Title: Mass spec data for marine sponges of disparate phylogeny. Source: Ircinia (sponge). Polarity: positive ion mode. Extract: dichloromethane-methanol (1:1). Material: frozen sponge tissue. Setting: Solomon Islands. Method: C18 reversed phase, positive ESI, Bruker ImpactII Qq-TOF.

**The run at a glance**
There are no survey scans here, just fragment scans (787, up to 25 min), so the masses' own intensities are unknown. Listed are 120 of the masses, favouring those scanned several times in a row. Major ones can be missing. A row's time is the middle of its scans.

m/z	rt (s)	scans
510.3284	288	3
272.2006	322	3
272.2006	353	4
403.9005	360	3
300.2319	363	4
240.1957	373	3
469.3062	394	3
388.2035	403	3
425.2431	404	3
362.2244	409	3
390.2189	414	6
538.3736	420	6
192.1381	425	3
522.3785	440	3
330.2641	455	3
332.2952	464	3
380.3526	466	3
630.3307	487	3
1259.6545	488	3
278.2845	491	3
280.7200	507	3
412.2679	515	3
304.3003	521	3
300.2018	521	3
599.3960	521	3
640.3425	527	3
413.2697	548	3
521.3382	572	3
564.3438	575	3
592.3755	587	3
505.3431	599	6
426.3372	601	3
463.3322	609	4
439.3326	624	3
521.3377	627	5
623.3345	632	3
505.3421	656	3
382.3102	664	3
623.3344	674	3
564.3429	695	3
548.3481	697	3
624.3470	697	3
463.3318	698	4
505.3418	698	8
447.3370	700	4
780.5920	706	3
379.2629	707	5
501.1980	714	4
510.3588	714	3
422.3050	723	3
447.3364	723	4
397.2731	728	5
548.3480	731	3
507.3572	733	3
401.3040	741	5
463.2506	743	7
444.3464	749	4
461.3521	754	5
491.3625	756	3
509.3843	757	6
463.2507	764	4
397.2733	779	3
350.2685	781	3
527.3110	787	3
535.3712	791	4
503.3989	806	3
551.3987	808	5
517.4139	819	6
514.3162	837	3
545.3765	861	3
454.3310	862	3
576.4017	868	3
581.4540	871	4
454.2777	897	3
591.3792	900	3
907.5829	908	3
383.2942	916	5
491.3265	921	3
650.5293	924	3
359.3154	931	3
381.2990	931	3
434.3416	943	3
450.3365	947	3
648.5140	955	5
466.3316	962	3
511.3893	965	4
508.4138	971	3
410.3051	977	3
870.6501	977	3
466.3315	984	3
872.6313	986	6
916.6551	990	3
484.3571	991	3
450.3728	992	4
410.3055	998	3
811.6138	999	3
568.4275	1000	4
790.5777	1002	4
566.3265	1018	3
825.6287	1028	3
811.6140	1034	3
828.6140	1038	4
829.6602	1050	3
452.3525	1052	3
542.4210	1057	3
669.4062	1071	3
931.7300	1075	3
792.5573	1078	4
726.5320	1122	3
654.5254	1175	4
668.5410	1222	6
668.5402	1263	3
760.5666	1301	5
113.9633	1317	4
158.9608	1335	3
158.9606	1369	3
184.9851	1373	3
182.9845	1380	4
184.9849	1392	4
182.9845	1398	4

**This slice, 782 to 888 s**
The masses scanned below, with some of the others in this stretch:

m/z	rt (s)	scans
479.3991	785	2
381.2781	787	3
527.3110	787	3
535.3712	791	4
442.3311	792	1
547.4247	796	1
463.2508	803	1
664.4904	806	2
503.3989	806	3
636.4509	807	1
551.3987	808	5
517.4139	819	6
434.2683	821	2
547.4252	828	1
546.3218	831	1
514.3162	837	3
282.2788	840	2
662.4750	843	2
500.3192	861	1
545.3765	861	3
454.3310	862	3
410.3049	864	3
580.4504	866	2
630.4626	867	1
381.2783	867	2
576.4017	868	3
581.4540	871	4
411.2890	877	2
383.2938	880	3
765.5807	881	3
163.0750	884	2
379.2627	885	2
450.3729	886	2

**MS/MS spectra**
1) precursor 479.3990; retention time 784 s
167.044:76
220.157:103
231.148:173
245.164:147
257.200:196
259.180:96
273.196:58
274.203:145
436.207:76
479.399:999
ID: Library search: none. Ranked ion formulas (unconfirmed): C32H51N2O+, score 0.73. If right, neutral C32H50N2O, [M+H]+. If C32H51N2O+: peaks explained: 273.196 C17H25N2O+, 259.180 C16H23N2O+, 257.200 C17H25N2+, 245.164 C15H21N2O+, 231.148 C14H19N2O+.

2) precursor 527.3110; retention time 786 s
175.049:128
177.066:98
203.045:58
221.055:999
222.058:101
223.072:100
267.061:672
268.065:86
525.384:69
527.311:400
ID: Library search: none. Ranked ion formulas (unconfirmed): C30H43N2O6+, score 0.25.

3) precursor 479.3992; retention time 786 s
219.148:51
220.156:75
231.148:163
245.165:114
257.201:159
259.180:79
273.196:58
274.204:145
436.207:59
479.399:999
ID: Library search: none. Ranked ion formulas (unconfirmed): C32H51N2O+, score 0.48.

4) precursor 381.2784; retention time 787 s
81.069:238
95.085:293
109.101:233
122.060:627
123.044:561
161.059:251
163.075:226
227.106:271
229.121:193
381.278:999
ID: Ion formula C26H37O2+; adduct and structure open. Confidence 0.92. Class: Prenol lipids.
Peak formulas, by exact mass:
  81.069 = C6H9+
  95.085 = C7H11+
  109.101 = C8H13+
  123.044 = C7H7O2+
  161.059 = C10H9O2+
  163.075 = C10H11O2+
  227.106 = C15H15O2+ (loss of C11H22)
  229.121 = C15H17O2+ (loss of C11H20)
  381.278 = C26H37O2+ (precursor)

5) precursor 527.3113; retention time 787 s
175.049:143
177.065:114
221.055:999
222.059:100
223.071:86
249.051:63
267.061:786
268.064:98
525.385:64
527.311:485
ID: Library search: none. Ranked ion formulas (unconfirmed): C30H43N2O6+, score 0.24.

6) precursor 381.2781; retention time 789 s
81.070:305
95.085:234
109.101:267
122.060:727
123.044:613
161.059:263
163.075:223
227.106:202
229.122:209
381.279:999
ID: Ion formula C26H37O2+; adduct and structure open. Confidence 0.92. Class: Prenol lipids.
Peak formulas, by exact mass:
  81.070 = C6H9+
  95.085 = C7H11+
  109.101 = C8H13+
  123.044 = C7H7O2+
  161.059 = C10H9O2+
  163.075 = C10H11O2+
  227.106 = C15H15O2+ (loss of C11H22)
  229.122 = C15H17O2+ (loss of C11H20)
  381.279 = C26H37O2+ (precursor)

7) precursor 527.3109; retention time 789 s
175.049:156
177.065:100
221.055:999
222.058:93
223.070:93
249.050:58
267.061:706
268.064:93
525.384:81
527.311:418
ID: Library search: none. Ranked ion formulas (unconfirmed): C30H43N2O6+, score 0.25.

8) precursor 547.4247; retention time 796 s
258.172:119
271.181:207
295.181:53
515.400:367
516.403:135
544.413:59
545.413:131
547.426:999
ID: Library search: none. Ranked ion formulas (unconfirmed): C36H55N2O2+, score 0.23. Neutral losses: CH4O to 515.400.

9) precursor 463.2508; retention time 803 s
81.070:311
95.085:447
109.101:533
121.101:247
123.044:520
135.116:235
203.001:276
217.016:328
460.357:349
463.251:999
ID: Ion formula C26H39O5S+; adduct and structure open. Confidence 0.96. Class: Prenol lipids.
Peak formulas, by exact mass:
  81.070 = C6H9+
  95.085 = C7H11+
  109.101 = C8H13+
  121.101 = C9H13+
  123.044 = C7H7O2+
  135.116 = C10H15+
  203.001 = C7H7O5S+
  217.016 = C8H9O5S+
  463.251 = C26H39O5S+ (precursor)

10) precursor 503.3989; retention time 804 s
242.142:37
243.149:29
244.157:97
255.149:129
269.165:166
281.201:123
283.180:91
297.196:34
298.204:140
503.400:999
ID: Tentative composition C34H51N2O+. Confidence 0.66.
Peak formulas, by exact mass:
  243.149 = C15H19N2O+
  255.149 = C16H19N2O+
  269.165 = C17H21N2O+
  281.201 = C19H25N2+
  283.180 = C18H23N2O+
  297.196 = C19H25N2O+
  503.400 = C34H51N2O+ (precursor)

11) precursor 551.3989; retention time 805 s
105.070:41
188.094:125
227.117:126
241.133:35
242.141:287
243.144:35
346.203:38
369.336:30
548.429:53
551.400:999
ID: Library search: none. Ranked ion formulas (unconfirmed): C38H51N2O+, score 0.20. Small ions: 105.070 C8H9+.

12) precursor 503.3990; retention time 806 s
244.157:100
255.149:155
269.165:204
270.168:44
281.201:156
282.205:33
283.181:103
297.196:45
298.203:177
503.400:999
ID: Tentative composition C34H51N2O+. Confidence 0.66.
Peak formulas, by exact mass:
  255.149 = C16H19N2O+
  269.165 = C17H21N2O+
  281.201 = C19H25N2+
  283.181 = C18H23N2O+
  297.196 = C19H25N2O+
  503.400 = C34H51N2O+ (precursor)

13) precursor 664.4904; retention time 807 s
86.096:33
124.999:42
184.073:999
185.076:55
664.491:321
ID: Lipid: PC 27:0 (C35H70NO8P, [M+H]+).
Peak formulas, by exact mass:
  124.999 = C2H6O4P+
  184.073 = C5H15NO4P+
  664.491 = C35H71NO8P+ (precursor)

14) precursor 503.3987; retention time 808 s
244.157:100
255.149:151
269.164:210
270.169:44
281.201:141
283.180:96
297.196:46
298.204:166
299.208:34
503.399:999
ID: Tentative composition C34H51N2O+. Confidence 0.66.
Peak formulas, by exact mass:
  255.149 = C16H19N2O+
  269.164 = C17H21N2O+
  281.201 = C19H25N2+
  283.180 = C18H23N2O+
  297.196 = C19H25N2O+
  503.399 = C34H51N2O+ (precursor)

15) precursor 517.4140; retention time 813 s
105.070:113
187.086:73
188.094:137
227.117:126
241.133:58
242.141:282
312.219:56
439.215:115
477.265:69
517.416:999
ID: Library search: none. No formula scored well. Small ions: 105.070 C8H9+.

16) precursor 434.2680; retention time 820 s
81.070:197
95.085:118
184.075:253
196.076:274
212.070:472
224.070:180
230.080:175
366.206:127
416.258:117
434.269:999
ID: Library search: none. Ranked ion formulas (unconfirmed): C28H36NO3+, score 0.82; C20H40N3O5S+, score 0.10. If right, neutral C28H35NO3, [M+H]+. If C28H36NO3+: peaks explained: 416.258 C28H34NO2+, 366.206 C23H28NO3+, 230.080 C13H12NO3+, 224.070 C14H10NO2+, 212.070 C13H10NO2+, 196.076 C13H10NO+, 184.075 C12H10NO+, 95.085 C7H11+, 81.070 C6H9+. Neutral losses: H2O to 416.258, C5H8 to 366.206.

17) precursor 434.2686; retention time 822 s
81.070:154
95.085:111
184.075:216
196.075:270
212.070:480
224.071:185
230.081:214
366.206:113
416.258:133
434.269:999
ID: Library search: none. Ranked ion formulas (unconfirmed): C28H36NO3+, score 0.87. If right, neutral C28H35NO3, [M+H]+. If C28H36NO3+: peaks explained: 416.258 C28H34NO2+, 366.206 C23H28NO3+, 230.081 C13H12NO3+, 224.071 C14H10NO2+, 212.070 C13H10NO2+, 196.075 C13H10NO+, 184.075 C12H10NO+, 95.085 C7H11+, 81.070 C6H9+. Neutral losses: H2O to 416.258, C5H8 to 366.206.

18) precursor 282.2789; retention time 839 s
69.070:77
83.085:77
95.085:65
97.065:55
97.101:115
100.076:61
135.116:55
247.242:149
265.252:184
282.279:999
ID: A weak lead: FA 18:1 amide, C18H35NO, [M+H]+. Confidence 0.53.
Peak formulas, by exact mass:
  69.070 = C5H9+
  83.085 = C6H11+ (loss of C12H25NO)
  95.085 = C7H11+ (loss of C11H25NO)
  97.065 = C6H9O+ (loss of C12H27N)
  97.101 = C7H13+ (loss of C11H23NO)
  100.076 = C5H10NO+ (loss of C13H26)
  135.116 = C10H15+
  247.242 = C18H31+ (loss of H2O + NH3)
  265.252 = C18H33O+ (loss of NH3)
  282.279 = C18H36NO+ (precursor)

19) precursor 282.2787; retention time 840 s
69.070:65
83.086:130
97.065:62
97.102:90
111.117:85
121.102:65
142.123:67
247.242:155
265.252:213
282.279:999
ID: Level 3: C18H35NO | [M+H]+ | FA 18:1 amide or isomer.
Peak formulas, by exact mass:
  69.070 = C5H9+
  83.086 = C6H11+ (loss of C12H25NO)
  97.065 = C6H9O+ (loss of C12H27N)
  97.102 = C7H13+ (loss of C11H23NO)
  111.117 = C8H15+ (loss of C10H21NO)
  121.102 = C9H13+
  142.123 = C8H16NO+ (loss of C10H20)
  247.242 = C18H31+ (loss of H2O + NH3)
  265.252 = C18H33O+ (loss of NH3)
  282.279 = C18H36NO+ (precursor)

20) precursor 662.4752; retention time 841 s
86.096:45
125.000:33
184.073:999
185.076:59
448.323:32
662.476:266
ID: Fragments are those of a phosphatidylcholine. Mass fits PC 27:1, C35H68NO8P, as [M+H]+.
Peak formulas, by exact mass:
  86.096 = C5H12N+
  184.073 = C5H15NO4P+
  662.476 = C35H69NO8P+ (precursor)

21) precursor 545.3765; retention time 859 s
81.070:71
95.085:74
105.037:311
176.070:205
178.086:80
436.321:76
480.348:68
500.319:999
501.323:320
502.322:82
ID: Tentative composition C32H53N2O3S+. Confidence 0.63.
Peak formulas, by exact mass:
  81.070 = C6H9+
  95.085 = C7H11+
  105.037 = C4H9OS+
  176.070 = C10H10NO2+
  178.086 = C10H12NO2+
  500.319 = C30H46NO3S+ (loss of C2H7N)

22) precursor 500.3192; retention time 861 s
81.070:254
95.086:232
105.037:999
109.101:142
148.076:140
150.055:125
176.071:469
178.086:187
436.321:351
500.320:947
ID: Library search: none. Ranked ion formulas (unconfirmed): C30H46NO3S+, score 0.14. Small ions: 109.101 C8H13+, 95.086 C7H11+, 81.070 C6H9+.

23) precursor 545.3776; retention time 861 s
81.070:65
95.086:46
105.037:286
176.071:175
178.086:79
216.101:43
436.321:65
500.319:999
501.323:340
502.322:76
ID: Tentative composition C32H53N2O3S+. Confidence 0.63.
Peak formulas, by exact mass:
  81.070 = C6H9+
  95.086 = C7H11+
  105.037 = C4H9OS+
  176.071 = C10H10NO2+
  178.086 = C10H12NO2+
  216.101 = C13H14NO2+
  500.319 = C30H46NO3S+ (loss of C2H7N)

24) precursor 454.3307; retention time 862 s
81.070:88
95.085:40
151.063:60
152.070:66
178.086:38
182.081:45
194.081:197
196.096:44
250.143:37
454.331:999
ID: Ion C29H44NO3+, likely [M+H]+ of C29H43NO3; structure open. Confidence 0.96. Class: Prenol lipids.
Peak formulas, by exact mass:
  81.070 = C6H9+
  95.085 = C7H11+
  152.070 = C8H10NO2+
  178.086 = C10H12NO2+
  182.081 = C9H12NO3+
  194.081 = C10H12NO3+
  196.096 = C10H14NO3+
  250.143 = C14H20NO3+
  454.331 = C29H44NO3+ (precursor)

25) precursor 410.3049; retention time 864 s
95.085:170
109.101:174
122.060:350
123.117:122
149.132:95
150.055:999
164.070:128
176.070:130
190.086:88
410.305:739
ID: Level 3: related to the [M+H]+ ion of 4-hydroxy-3-tetratrenylbenzoic acid, CC(C)=CCCC(C)=CCCC(C)=CCCC(C)=CCc1cc(C(=O)O)ccc1O, with +HN -O (-0.9840 Da). Ion C27H40NO2+, neutral C27H39NO2. Likely change: O replaced by NH (such as acid to amide). The scaffold is a hypothesis.
Peak formulas, by exact mass:
  95.085 = C7H11+
  109.101 = C8H13+
  123.117 = C9H15+
  149.132 = C11H17+
  150.055 = C8H8NO2+
  164.070 = C9H10NO2+
  176.070 = C10H10NO2+
  190.086 = C11H12NO2+
  410.305 = C27H40NO2+ (precursor)

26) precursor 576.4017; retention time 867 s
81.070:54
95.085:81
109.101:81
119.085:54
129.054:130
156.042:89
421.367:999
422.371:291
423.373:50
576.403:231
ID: Tentative composition C30H59NO7P+. Confidence 0.61.
Peak formulas, by exact mass:
  81.070 = C6H9+
  95.085 = C7H11+
  109.101 = C8H13+
  119.085 = C9H11+
  129.054 = C6H9O3+
  156.042 = C3H11NO4P+
  421.367 = C27H49O3+ (loss of C3H10NO4P)
  576.403 = C30H59NO7P+ (precursor)

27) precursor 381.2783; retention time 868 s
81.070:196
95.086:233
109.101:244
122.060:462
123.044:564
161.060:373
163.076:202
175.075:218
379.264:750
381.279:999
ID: Ion formula C26H37O2+; adduct and structure open. Confidence 0.92. Class: Prenol lipids.
Peak formulas, by exact mass:
  81.070 = C6H9+
  95.086 = C7H11+
  109.101 = C8H13+
  123.044 = C7H7O2+
  161.060 = C10H9O2+
  163.076 = C10H11O2+
  175.075 = C11H11O2+
  381.279 = C26H37O2+ (precursor)

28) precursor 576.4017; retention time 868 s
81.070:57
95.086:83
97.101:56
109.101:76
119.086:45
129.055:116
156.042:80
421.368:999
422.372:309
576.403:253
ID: Tentative composition C30H59NO7P+. Confidence 0.61.
Peak formulas, by exact mass:
  81.070 = C6H9+
  95.086 = C7H11+
  97.101 = C7H13+
  109.101 = C8H13+
  119.086 = C9H11+
  129.055 = C6H9O3+
  156.042 = C3H11NO4P+
  421.368 = C27H49O3+ (loss of C3H10NO4P)
  576.403 = C30H59NO7P+ (precursor)

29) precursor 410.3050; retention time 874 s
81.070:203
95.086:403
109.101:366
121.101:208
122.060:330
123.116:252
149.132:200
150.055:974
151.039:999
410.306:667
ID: Ion formula C27H40NO2+; adduct and structure open. Confidence 0.95.
Peak formulas, by exact mass:
  81.070 = C6H9+
  95.086 = C7H11+
  109.101 = C8H13+
  121.101 = C9H13+
  122.060 = C7H8NO+
  123.116 = C9H15+
  149.132 = C11H17+
  150.055 = C8H8NO2+
  410.306 = C27H40NO2+ (precursor)

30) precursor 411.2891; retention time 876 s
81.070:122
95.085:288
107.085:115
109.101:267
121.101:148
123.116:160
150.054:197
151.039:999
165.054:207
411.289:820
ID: Ion C27H39O3+, likely [M+H]+ of C27H38O3; structure open. Confidence 0.84.
Peak formulas, by exact mass:
  81.070 = C6H9+
  95.085 = C7H11+
  107.085 = C8H11+
  109.101 = C8H13+
  121.101 = C9H13+
  123.116 = C9H15+
  151.039 = C8H7O3+
  165.054 = C9H9O3+
  411.289 = C27H39O3+ (precursor)

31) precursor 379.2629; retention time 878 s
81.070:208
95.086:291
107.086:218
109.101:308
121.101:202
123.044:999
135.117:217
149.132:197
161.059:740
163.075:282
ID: Tentative composition C26H35O2+. Confidence 0.76.
Peak formulas, by exact mass:
  81.070 = C6H9+
  95.086 = C7H11+
  107.086 = C8H11+
  109.101 = C8H13+
  121.101 = C9H13+
  123.044 = C7H7O2+
  135.117 = C10H15+
  149.132 = C11H17+
  161.059 = C10H9O2+
  163.075 = C10H11O2+

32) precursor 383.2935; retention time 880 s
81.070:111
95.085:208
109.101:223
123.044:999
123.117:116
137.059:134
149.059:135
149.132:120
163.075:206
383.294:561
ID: Ion formula C26H39O2+; adduct and structure open. Confidence 1.00. Class: Prenol lipids.
Peak formulas, by exact mass:
  81.070 = C6H9+
  95.085 = C7H11+
  109.101 = C8H13+
  123.044 = C7H7O2+
  123.117 = C9H15+
  137.059 = C8H9O2+
  149.059 = C9H9O2+
  149.132 = C11H17+
  163.075 = C10H11O2+
  383.294 = C26H39O2+ (precursor)

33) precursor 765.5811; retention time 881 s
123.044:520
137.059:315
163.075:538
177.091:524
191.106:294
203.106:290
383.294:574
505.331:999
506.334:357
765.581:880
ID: Possibly a dimer of the ion at 383.294. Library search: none. No formula scored well.

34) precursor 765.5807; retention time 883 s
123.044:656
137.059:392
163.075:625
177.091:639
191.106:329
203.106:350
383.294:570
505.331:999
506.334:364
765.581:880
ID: Possibly a dimer of the ion at 383.294. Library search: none. No formula scored well.

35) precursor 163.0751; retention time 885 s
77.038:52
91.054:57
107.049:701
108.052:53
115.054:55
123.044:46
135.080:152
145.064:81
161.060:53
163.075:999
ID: Ion formula C10H11O2+; adduct and structure open. Confidence 1.00.
Peak formulas, by exact mass:
  77.038 = C6H5+ (loss of C4H6O2)
  91.054 = C7H7+ (loss of C3H4O2)
  107.049 = C7H7O+ (loss of C3H4O)
  115.054 = C9H7+ (loss of CH4O2)
  123.044 = C7H7O2+ (loss of C3H4)
  135.080 = C9H11O+ (loss of CO)
  145.064 = C10H9O+ (loss of H2O)
  163.075 = C10H11O2+ (precursor)

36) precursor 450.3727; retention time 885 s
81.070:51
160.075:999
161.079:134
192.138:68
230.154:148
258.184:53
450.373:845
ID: Tentative composition C31H48NO+. Confidence 0.51.
Peak formulas, by exact mass:
  81.070 = C6H9+
  160.075 = C10H10NO+
  192.138 = C12H18NO+
  230.154 = C15H20NO+
  258.184 = C17H24NO+ (loss of C14H24)
  450.373 = C31H48NO+ (precursor)

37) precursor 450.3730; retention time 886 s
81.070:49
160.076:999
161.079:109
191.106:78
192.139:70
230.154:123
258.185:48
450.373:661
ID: Tentative composition C31H48NO+. Confidence 0.51.
Peak formulas, by exact mass:
  81.070 = C6H9+
  160.076 = C10H10NO+
  192.139 = C12H18NO+
  230.154 = C15H20NO+
  258.185 = C17H24NO+ (loss of C14H24)
  450.373 = C31H48NO+ (precursor)

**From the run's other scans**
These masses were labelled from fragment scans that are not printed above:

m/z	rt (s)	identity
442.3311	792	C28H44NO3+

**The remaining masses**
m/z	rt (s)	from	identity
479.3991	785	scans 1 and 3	unlabelled
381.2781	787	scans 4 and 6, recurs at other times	C26H37O2+ (perhaps background, or a peak's tail)
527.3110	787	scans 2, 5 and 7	unlabelled
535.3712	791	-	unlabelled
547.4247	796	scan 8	unlabelled
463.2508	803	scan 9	C26H39O5S+
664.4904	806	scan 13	PC 27:0, C35H70NO8P [M+H]+
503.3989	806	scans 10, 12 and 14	tentatively C34H51N2O+
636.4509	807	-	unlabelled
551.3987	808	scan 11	unlabelled
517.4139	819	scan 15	unlabelled
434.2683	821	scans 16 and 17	unlabelled
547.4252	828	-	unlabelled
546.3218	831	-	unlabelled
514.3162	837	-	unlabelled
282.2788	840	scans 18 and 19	tentatively FA 18:1 amide, C18H35NO [M+H]+, usually a lab contaminant
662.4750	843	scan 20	PC 27:1, C35H68NO8P [M+H]+
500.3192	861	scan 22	unlabelled
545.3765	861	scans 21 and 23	tentatively C32H53N2O3S+
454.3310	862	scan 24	probably C29H43NO3 [M+H]+
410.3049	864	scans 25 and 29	probably C27H39NO2 [M+H]+
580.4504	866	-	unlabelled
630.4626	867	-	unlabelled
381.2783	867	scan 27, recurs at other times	C26H37O2+ (perhaps background, or a peak's tail)
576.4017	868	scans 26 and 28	tentatively C30H59NO7P+
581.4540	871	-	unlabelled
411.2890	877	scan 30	probably C27H38O3 [M+H]+
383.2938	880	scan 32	C26H39O2+
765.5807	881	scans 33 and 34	unlabelled
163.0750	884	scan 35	C10H11O2+
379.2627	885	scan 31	tentatively C26H35O2+
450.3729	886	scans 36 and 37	tentatively C31H48NO+